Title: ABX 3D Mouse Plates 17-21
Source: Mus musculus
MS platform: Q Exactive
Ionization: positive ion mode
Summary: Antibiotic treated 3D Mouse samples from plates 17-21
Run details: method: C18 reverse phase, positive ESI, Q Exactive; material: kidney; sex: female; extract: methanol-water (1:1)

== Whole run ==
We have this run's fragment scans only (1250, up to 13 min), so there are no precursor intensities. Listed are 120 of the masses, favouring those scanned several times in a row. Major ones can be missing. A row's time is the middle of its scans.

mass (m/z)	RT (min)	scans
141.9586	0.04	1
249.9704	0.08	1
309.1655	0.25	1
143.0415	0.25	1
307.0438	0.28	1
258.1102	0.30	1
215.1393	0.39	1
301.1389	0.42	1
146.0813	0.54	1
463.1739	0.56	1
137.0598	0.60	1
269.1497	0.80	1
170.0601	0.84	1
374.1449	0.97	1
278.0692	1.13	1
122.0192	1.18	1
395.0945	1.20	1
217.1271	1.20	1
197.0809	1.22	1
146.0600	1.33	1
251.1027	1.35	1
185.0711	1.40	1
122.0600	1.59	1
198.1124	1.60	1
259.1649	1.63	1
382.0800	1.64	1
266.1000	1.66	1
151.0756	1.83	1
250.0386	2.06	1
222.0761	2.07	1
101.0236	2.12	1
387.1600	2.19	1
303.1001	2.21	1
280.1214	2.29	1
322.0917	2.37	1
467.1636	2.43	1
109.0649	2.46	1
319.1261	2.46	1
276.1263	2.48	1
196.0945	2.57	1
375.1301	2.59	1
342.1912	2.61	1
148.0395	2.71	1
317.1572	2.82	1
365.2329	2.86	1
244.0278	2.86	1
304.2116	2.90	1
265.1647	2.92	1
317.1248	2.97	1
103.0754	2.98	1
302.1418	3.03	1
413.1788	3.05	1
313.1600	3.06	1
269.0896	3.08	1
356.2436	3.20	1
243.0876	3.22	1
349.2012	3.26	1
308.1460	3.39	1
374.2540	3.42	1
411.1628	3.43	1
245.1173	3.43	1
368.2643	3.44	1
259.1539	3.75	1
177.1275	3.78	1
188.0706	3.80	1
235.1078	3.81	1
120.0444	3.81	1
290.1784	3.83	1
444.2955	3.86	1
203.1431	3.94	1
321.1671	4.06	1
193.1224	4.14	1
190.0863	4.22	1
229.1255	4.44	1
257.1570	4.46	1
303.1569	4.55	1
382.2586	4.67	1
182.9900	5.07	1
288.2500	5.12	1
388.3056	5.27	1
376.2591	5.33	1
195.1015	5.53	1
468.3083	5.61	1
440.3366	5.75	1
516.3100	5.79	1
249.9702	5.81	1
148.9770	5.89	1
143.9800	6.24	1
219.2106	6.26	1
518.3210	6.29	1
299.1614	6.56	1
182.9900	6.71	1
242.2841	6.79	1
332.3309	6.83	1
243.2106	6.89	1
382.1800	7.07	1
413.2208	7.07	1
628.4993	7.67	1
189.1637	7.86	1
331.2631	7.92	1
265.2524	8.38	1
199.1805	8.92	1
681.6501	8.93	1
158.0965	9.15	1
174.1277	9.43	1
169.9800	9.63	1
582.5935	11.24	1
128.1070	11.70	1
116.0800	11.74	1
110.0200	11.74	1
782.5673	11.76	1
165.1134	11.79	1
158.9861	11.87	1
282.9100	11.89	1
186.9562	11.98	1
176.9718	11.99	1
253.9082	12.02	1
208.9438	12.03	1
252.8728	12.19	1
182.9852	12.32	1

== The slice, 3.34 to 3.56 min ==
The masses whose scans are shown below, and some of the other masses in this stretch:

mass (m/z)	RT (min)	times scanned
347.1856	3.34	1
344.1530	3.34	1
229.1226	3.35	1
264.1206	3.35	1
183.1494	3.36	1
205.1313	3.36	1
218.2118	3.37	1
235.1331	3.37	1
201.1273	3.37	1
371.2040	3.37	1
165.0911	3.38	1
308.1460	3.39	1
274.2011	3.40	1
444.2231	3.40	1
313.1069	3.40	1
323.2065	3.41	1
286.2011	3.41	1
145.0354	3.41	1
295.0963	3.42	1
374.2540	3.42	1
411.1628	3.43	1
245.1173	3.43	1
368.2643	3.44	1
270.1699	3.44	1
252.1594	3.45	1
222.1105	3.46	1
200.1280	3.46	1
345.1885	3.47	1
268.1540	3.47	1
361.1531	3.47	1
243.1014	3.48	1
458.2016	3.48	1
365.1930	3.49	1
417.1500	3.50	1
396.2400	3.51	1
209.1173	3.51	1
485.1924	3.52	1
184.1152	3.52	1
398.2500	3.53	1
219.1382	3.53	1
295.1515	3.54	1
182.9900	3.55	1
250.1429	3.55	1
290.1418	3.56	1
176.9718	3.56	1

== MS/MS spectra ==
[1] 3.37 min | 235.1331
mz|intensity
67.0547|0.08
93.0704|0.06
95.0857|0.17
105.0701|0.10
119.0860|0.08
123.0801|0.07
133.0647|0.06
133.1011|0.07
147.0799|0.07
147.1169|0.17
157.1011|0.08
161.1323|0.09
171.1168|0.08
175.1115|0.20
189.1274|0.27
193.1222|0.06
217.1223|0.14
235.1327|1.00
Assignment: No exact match. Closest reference: Terrecyclic Acid, C=C1C(=O)CC2C3CCC(C(=O)O)C12CC3(C)C ([M+H]+ 249.1485), shifted by -14.0157 (-CH2). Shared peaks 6, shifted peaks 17. Formula C14H18O3, [M+H]+. Treat the relationship as a lead only.
Fragment ions:
  93.0704 C7H9+
  95.0857 C7H11+
  105.0701 C8H9+
  119.0860 C9H11+
  123.0801 C8H11O+
  133.0647 C9H9O+
  133.1011 C10H13+
  147.0799 C10H11O+ (C4H8O2 lost)
  147.1169 C11H15+ (C3H4O3 lost)
  157.1011 C12H13+ (C2H6O3 lost)
  161.1323 C12H17+ (C2H2O3 lost)
  171.1168 C13H15+ (CH2O2 + H2O lost)
  175.1115 C12H15O+ (C2H4O2 lost)
  189.1274 C13H17O+ (CH2O2 lost)
  193.1222 C12H17O2+ (C2H2O lost)
  217.1223 C14H17O2+ (H2O lost)
  235.1327 precursor

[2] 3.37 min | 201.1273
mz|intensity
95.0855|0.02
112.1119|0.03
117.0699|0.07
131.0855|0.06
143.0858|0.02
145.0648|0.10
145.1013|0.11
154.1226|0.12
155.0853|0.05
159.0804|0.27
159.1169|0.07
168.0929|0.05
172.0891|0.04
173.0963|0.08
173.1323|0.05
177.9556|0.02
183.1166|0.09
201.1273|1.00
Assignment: Composition C14H17O+; not identified further. (p = 0.99).
Fragment ions:
  95.0855 C7H11+
  117.0699 C9H9+ (C5H8O lost)
  131.0855 C10H11+ (C4H6O lost)
  143.0858 C11H11+ (C3H6O lost)
  145.0648 C10H9O+ (C4H8 lost)
  145.1013 C11H13+ (C3H4O lost)
  155.0853 C12H11+ (C2H6O lost)
  159.0804 C11H11O+ (C3H6 lost)
  159.1169 C12H15+ (C2H2O lost)
  168.0929 C13H12+•
  172.0891 C12H12O+•
  173.0963 C12H13O+ (C2H4 lost)
  173.1323 C13H17+ (CO lost)
  183.1166 C14H15+ (H2O lost)
  201.1273 precursor

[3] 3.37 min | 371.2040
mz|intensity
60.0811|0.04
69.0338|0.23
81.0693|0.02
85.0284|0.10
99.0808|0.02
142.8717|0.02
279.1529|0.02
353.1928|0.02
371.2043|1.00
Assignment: By mass alone: 99.0808 C6H11O+, 85.0284 C4H5O2+, 81.0693 C6H9+, 69.0338 C4H5O+, 60.0811 C3H10N+.

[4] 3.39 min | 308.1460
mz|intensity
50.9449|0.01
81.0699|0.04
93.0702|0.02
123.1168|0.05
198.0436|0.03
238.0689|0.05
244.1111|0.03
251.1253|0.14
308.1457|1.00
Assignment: Tentative formulas, best first: C12H26N3O2S2+ 0.72. The first would be C12H25N3O2S2 as [M+H]+. If C12H26N3O2S2+: peaks explained: 251.1253 C10H23N2OS2+, 244.1111 C10H18N3O2S+, 238.0689 C7H16N3O2S2+, 123.1168 C9H15+, 93.0702 C7H9+, 81.0699 C6H9+.

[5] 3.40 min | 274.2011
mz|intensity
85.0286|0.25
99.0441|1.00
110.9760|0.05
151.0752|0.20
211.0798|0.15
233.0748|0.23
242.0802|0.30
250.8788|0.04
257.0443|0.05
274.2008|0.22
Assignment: Ion formula probably C14H28NO4+. (p = 0.77).
Fragment ions:
  85.0286 C4H5O2+
  99.0441 C5H7O2+
  274.2008 precursor

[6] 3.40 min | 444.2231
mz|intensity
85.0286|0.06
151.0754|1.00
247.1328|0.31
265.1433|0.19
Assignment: Ion formula probably C21H34NO9+. (p = 0.68).
Fragment ions:
  85.0286 C4H5O2+
  151.0754 C9H11O2+
  247.1328 C15H19O3+
  265.1433 C15H21O4+
Ranked candidates for C21H30O9 [M+NH4]+:
  gamma-CEHC Glc, Cc1c(OC2OC(CO)C(O)C(O)C2O)cc2c(c1C)OC(C)(CCC(=O)O)CC2: 0.14
  none of these: 0.86

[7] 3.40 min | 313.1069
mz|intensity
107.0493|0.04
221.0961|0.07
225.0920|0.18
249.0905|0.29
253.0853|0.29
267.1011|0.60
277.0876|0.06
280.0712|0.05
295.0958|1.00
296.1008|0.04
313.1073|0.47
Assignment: C18H17O5+; most likely C18H16O5 as [M+H]+. No structure assigned. (p = 0.89).
Fragment ions:
  107.0493 C7H7O+
  221.0961 C16H13O+ (C2H4O4 lost)
  225.0920 C15H13O2+ (C3H4O3 lost)
  249.0905 C17H13O2+ (CH2O2 + H2O lost)
  253.0853 C16H13O3+ (C2H4O2 lost)
  267.1011 C17H15O3+ (CH2O2 lost)
  295.0958 C18H15O4+ (H2O lost)
  313.1073 precursor

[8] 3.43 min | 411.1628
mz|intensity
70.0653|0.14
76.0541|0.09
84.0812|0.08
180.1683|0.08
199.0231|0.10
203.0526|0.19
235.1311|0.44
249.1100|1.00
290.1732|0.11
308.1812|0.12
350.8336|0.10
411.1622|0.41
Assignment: Losses from the precursor: C6H10O5 to 249.1100, C6H8O6 to 235.1311. By mass alone: 84.0812 C5H10N+, 70.0653 C4H8N+.

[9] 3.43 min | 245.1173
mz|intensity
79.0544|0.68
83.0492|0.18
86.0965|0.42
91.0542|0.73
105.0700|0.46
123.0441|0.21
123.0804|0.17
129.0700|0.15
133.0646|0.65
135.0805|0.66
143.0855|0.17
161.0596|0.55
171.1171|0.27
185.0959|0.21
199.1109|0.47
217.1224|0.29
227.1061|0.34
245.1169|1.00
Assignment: Losses from the precursor: H2O to 227.1061, CO to 217.1224, CH2O2 to 199.1109, C2H2O3 to 171.1171. By mass alone: 171.1171 C13H15+, 143.0855 C11H11+, 135.0805 C9H11O+, 129.0700 C10H9+, 123.0804 C8H11O+, 123.0441 C7H7O2+, 105.0700 C8H9+, 91.0542 C7H7+, 86.0965 C5H12N+, 83.0492 C5H7O+, 79.0544 C6H7+.

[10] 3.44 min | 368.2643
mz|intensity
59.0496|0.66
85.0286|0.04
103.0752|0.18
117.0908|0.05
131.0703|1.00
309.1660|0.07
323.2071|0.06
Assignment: Tentative formulas, best first: C17H38NO7+ 0.82. The first would be C17H34O7 as [M+NH4]+. If C17H38NO7+: peaks explained: 323.2071 C15H31O7+, 131.0703 C6H11O3+, 117.0908 C6H13O2+, 103.0752 C5H11O2+, 85.0286 C4H5O2+, 59.0496 C3H7O+.

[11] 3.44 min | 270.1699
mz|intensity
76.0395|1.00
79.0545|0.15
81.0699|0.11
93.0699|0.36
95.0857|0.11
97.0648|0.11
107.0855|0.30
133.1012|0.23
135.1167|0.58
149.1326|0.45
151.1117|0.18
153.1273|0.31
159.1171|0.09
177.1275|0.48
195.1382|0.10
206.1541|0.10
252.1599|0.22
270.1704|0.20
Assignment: C14H24NO4+; most likely C14H23NO4 as [M+H]+. No structure assigned. (p = 0.71). Likely class: Carboxylic acids and derivatives.
Fragment ions:
  76.0395 C2H6NO2+
  79.0545 C6H7+
  81.0699 C6H9+
  93.0699 C7H9+
  95.0857 C7H11+
  97.0648 C6H9O+
  107.0855 C8H11+
  133.1012 C10H13+
  135.1167 C10H15+
  149.1326 C11H17+
  151.1117 C10H15O+
  153.1273 C10H17O+
  159.1171 C12H15+
  177.1275 C12H17O+ (C2H7NO3 lost)
  195.1382 C12H19O2+ (C2H5NO2 lost)
  206.1541 C13H20NO+ (CH2O2 + H2O lost)
  252.1599 C14H22NO3+ (H2O lost)
  270.1704 precursor
Ranked candidates for C14H23NO4 [M+H]+:
  CCCCCC1C(=O)CCC1CC(=O)NCC(=O)O (in silico): 0.12
  none of these: 0.88

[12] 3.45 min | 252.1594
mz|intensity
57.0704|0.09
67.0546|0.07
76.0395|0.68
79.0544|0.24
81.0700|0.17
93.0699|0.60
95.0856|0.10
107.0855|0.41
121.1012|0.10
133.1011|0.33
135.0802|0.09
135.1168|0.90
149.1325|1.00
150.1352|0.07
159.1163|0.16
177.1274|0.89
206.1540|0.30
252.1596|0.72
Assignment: Elutes with scan 1, and together they fit one molecule, C14H18O3, as [M+H]+ there and [M+NH4]+ here. So this ion is probably C14H22NO3+.
Fragment ions:
  67.0546 C5H7+
  76.0395 C2H6NO2+
  79.0544 C6H7+
  81.0700 C6H9+
  93.0699 C7H9+
  95.0856 C7H11+
  107.0855 C8H11+
  121.1012 C9H13+
  133.1011 C10H13+
  135.0802 C9H11O+
  135.1168 C10H15+
  149.1325 C11H17+
  159.1163 C12H15+ (C2H7NO3 lost)
  177.1274 C12H17O+ (C2H5NO2 lost)
  206.1540 C13H20NO+ (CH2O2 lost)
  252.1596 precursor

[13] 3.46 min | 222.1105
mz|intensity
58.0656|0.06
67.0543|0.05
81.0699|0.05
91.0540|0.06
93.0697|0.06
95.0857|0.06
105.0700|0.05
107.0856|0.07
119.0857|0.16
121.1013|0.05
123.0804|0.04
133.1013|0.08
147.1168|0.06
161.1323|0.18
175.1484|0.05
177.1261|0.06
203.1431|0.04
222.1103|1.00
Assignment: Composition C10H17NNaO3+; not identified further. This ion alone may not settle the call. (p = 0.98).
Fragment ions:
  58.0656 C3H8N+
  67.0543 C5H7+
  81.0699 C6H9+
  91.0540 C7H7+
  93.0697 C7H9+
  95.0857 C7H11+
  105.0700 C8H9+
  107.0856 C8H11+
  119.0857 C9H11+
  121.1013 C9H13+
  123.0804 C8H11O+ (C2H6NNaO2 lost)
  133.1013 C10H13+
  222.1103 precursor

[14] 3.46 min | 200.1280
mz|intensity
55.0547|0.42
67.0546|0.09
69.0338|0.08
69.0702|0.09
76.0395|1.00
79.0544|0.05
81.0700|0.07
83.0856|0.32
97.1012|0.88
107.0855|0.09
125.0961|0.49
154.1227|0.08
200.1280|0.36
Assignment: Composition C10H18NO3+; not identified further. (p = 1.00). Likely class: Carboxylic acids and derivatives.
Fragment ions:
  55.0547 C4H7+
  67.0546 C5H7+
  69.0338 C4H5O+
  69.0702 C5H9+
  76.0395 C2H6NO2+
  79.0544 C6H7+
  81.0700 C6H9+
  83.0856 C6H11+
  97.1012 C7H13+
  107.0855 C8H11+ (C2H7NO3 lost)
  125.0961 C8H13O+ (C2H5NO2 lost)
  154.1227 C9H16NO+ (CH2O2 lost)
  200.1280 precursor

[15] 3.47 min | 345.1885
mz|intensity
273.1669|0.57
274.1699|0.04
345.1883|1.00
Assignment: C15H30NaO7+; most likely C15H30O7 as [M+Na]+. No structure assigned. (p = 0.98).
Fragment ions:
  273.1669 C12H26NaO5+ (C3H4O2 lost)
  345.1883 precursor
Ranked candidates for C15H30O7 [M+Na]+:
  CC(O)COC(C)COC(C)COC(C)COCCC(=O)O: 0.22
  CC(O)COC(C)COC(C)COC(C)COC(C)C(=O)O (in silico): 0.12
  CCCCOCCOCCOCCOCCOCCC(=O)O: 0.07
  none of these: 0.59

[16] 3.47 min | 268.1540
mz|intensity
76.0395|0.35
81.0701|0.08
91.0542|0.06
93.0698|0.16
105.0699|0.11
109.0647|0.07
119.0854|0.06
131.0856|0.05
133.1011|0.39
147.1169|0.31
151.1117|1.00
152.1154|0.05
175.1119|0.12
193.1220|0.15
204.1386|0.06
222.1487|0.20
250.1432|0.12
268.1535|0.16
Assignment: C14H22NO4+; most likely C14H21NO4 as [M+H]+. No structure assigned. (p = 0.89). Likely class: Carboxylic acids and derivatives.
Fragment ions:
  76.0395 C2H6NO2+
  81.0701 C6H9+
  91.0542 C7H7+
  93.0698 C7H9+
  105.0699 C8H9+
  109.0647 C7H9O+
  119.0854 C9H11+
  131.0856 C10H11+
  133.1011 C10H13+
  147.1169 C11H15+
  151.1117 C10H15O+
  175.1119 C12H15O+ (C2H7NO3 lost)
  193.1220 C12H17O2+ (C2H5NO2 lost)
  204.1386 C13H18NO+ (CH2O2 + H2O lost)
  222.1487 C13H20NO2+ (CH2O2 lost)
  250.1432 C14H20NO3+ (H2O lost)
  268.1535 precursor
Ranked candidates for C14H21NO4 [M+H]+:
  CCC=CCC1C(=O)CCC1CC(=O)NCC(=O)O (in silico): 0.18
  none of these: 0.82

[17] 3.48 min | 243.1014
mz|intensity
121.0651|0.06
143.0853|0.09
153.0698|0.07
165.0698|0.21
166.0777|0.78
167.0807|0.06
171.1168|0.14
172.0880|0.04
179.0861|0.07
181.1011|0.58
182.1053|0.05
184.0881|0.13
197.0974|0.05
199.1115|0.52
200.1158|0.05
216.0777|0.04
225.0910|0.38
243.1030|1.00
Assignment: Composition C15H15O3+; not identified further. (p = 1.00). Likely class: Benzene and substituted derivatives.
Fragment ions:
  121.0651 C8H9O+
  143.0853 C11H11+
  153.0698 C12H9+ (C3H6O3 lost)
  165.0698 C13H9+ (C2H6O3 lost)
  166.0777 C13H10+•
  171.1168 C13H15+ (C2O3 lost)
  179.0861 C14H11+ (CH2O2 + H2O lost)
  181.1011 C14H13+ (CH2O3 lost)
  184.0881 C13H12O+•
  199.1115 C14H15O+ (CO2 lost)
  225.0910 C15H13O2+ (H2O lost)
  243.1030 precursor

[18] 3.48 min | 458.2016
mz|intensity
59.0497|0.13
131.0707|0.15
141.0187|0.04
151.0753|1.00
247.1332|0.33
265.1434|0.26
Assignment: C21H32NO10+; most likely C21H28O10 as [M+NH4]+. No structure assigned. (p = 0.96). Likely class: Organooxygen compounds.
Fragment ions:
  59.0497 C3H7O+
  131.0707 C6H11O3+
  141.0187 C6H5O4+
  151.0753 C9H11O2+
  247.1332 C15H19O3+
  265.1434 C15H21O4+
Ranked candidates for C21H28O10 [M+NH4]+:
  gamma-CEHC glucuronide, Cc1c(OC2OC(C(=O)O)C(O)C(O)C2O)cc2c(c1C)OC(C)(CCC(=O)O)CC2: 0.45
  none of these: 0.55

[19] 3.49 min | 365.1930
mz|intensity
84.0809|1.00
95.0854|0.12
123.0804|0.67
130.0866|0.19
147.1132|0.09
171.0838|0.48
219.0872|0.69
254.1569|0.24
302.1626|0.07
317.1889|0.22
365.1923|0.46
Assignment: C16H33N2O3S2+; most likely C16H32N2O3S2 as [M+H]+. No structure assigned. (p = 0.78). Likely class: Carboxylic acids and derivatives.
Fragment ions:
  84.0809 C5H10N+
  95.0854 C7H11+
  123.0804 C8H11O+
  130.0866 C6H12NO2+
  147.1132 C6H15N2O2+
  171.0838 C9H15OS+
  219.0872 C10H19OS2+
  254.1569 C14H24NOS+
  317.1889 C15H29N2O3S+ (CH4S lost)
  365.1923 precursor
Ranked candidates for C16H32N2O3S2 [M+H]+:
  CSCCC(CCCCC(=O)NCCCCC(N)C(=O)O)SC (in silico): 0.18
  none of these: 0.82

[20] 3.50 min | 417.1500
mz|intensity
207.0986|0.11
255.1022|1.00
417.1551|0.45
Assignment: Tentative formulas, best first: C20H26NaO8+ 0.18.

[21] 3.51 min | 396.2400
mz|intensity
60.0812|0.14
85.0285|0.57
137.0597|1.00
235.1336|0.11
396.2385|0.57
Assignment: Level 3: CAR 14:4;O2 | C21H33NO6 | [M+H]+. Only the carbons, unsaturation and extra oxygens of the chain are known.
Fragment ions:
  60.0812 C3H10N+
  85.0285 C4H5O2+
  137.0597 C8H9O2+
  235.1336 C14H19O3+
  396.2385 precursor

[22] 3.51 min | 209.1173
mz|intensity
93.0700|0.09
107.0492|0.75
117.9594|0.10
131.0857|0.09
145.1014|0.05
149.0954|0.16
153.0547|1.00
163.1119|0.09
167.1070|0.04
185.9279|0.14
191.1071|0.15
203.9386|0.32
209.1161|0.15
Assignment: C12H17O3+; most likely C12H16O3 as [M+H]+. No structure assigned. (p = 0.82).
Fragment ions:
  93.0700 C7H9+
  107.0492 C7H7O+
  131.0857 C10H11+ (C2H6O3 lost)
  145.1014 C11H13+ (CH2O2 + H2O lost)
  149.0954 C10H13O+ (C2H4O2 lost)
  153.0547 C8H9O3+ (C4H8 lost)
  163.1119 C11H15O+ (CH2O2 lost)
  167.1070 C10H15O2+ (C2H2O lost)
  191.1071 C12H15O2+ (H2O lost)
  209.1161 precursor

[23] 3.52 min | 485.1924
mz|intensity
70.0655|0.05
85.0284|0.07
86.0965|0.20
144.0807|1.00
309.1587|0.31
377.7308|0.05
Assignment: By mass alone: 144.0807 C10H10N+, 86.0965 C5H12N+, 85.0284 C4H5O2+. Tentative formulas, best first: C25H29N2O8+ 0.36.

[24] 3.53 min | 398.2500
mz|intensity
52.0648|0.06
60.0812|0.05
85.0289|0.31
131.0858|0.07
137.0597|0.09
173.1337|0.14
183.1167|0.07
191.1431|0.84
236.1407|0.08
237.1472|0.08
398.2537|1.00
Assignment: By mass alone: 131.0858 C10H11+, 85.0289 C4H5O2+, 60.0812 C3H10N+.

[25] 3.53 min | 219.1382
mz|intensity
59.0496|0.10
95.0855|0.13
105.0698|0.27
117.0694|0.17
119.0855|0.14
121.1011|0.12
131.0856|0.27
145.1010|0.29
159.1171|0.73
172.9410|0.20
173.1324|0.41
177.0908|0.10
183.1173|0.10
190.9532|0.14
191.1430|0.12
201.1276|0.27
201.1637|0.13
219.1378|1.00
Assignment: Composition C14H19O2+; not identified further. (p = 1.00).
Fragment ions:
  59.0496 C3H7O+
  95.0855 C7H11+
  105.0698 C8H9+
  117.0694 C9H9+
  119.0855 C9H11+
  121.1011 C9H13+ (C5H6O2 lost)
  131.0856 C10H11+ (C4H8O2 lost)
  145.1010 C11H13+ (C3H6O2 lost)
  159.1171 C12H15+ (C2H4O2 lost)
  173.1324 C13H17+ (CH2O2 lost)
  177.0908 C11H13O2+ (C3H6 lost)
  183.1173 C14H15+ (2 H2O lost)
  191.1430 C13H19O+ (CO lost)
  201.1276 C14H17O+ (H2O lost)
  219.1378 precursor

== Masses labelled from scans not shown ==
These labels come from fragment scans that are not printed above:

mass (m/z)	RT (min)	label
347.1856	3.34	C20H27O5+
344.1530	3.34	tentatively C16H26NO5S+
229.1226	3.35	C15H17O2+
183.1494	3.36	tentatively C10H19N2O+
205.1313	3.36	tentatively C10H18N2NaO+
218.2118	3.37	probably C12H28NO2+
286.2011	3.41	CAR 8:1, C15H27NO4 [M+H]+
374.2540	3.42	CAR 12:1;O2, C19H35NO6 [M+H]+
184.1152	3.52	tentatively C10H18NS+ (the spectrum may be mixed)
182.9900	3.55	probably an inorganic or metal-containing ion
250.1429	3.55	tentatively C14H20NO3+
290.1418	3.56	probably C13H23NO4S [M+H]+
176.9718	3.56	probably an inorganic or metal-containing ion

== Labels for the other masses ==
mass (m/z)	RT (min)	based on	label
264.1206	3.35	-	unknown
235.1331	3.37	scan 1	probably C14H18O3 [M+H]+
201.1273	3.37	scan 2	C14H17O+
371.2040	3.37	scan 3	unknown
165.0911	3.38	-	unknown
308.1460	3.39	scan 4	unknown
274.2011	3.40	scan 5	tentatively C14H28NO4+
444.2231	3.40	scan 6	tentatively C21H34NO9+
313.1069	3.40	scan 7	probably C18H16O5 [M+H]+
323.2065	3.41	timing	probably [M+H]+ of the molecule that gives 345.1885 (C15H30O7)
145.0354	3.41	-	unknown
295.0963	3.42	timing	probably [M+H-H2O]+ of the molecule that gives 313.1069 (C18H16O5)
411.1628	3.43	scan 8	unknown
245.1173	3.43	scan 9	unknown
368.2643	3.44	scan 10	unknown
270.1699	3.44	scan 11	probably C14H23NO4 [M+H]+
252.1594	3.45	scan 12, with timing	probably [M+NH4]+ of the molecule that gives 235.1331 (C14H18O3)
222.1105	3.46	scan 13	probably C10H17NNaO3+
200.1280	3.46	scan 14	C10H18NO3+
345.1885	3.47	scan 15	probably C15H30O7 [M+Na]+
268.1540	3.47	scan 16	probably C14H21NO4 [M+H]+
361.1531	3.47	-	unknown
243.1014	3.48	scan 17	C15H15O3+
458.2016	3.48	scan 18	probably C21H28O10 [M+NH4]+
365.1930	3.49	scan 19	probably C16H32N2O3S2 [M+H]+
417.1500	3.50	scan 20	unknown
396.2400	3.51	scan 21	CAR 14:4;O2, C21H33NO6 [M+H]+
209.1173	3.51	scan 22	probably C12H16O3 [M+H]+
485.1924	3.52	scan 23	unknown
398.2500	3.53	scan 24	unknown
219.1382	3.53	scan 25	C14H19O2+
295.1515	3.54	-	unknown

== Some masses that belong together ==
- At 3.37 min, 2 masses probably come from one molecule, C14H18O3: 235.1331 [M+H]+ and 252.1594 [M+NH4]+.
- At 3.40 min, 2 masses probably come from one molecule, C18H16O5: 313.1069 [M+H]+ and 295.0963 [M+H-H2O]+.
- At 3.47 min, 2 masses probably come from one molecule, C15H30O7: 345.1885 [M+Na]+ and 323.2065 [M+H]+.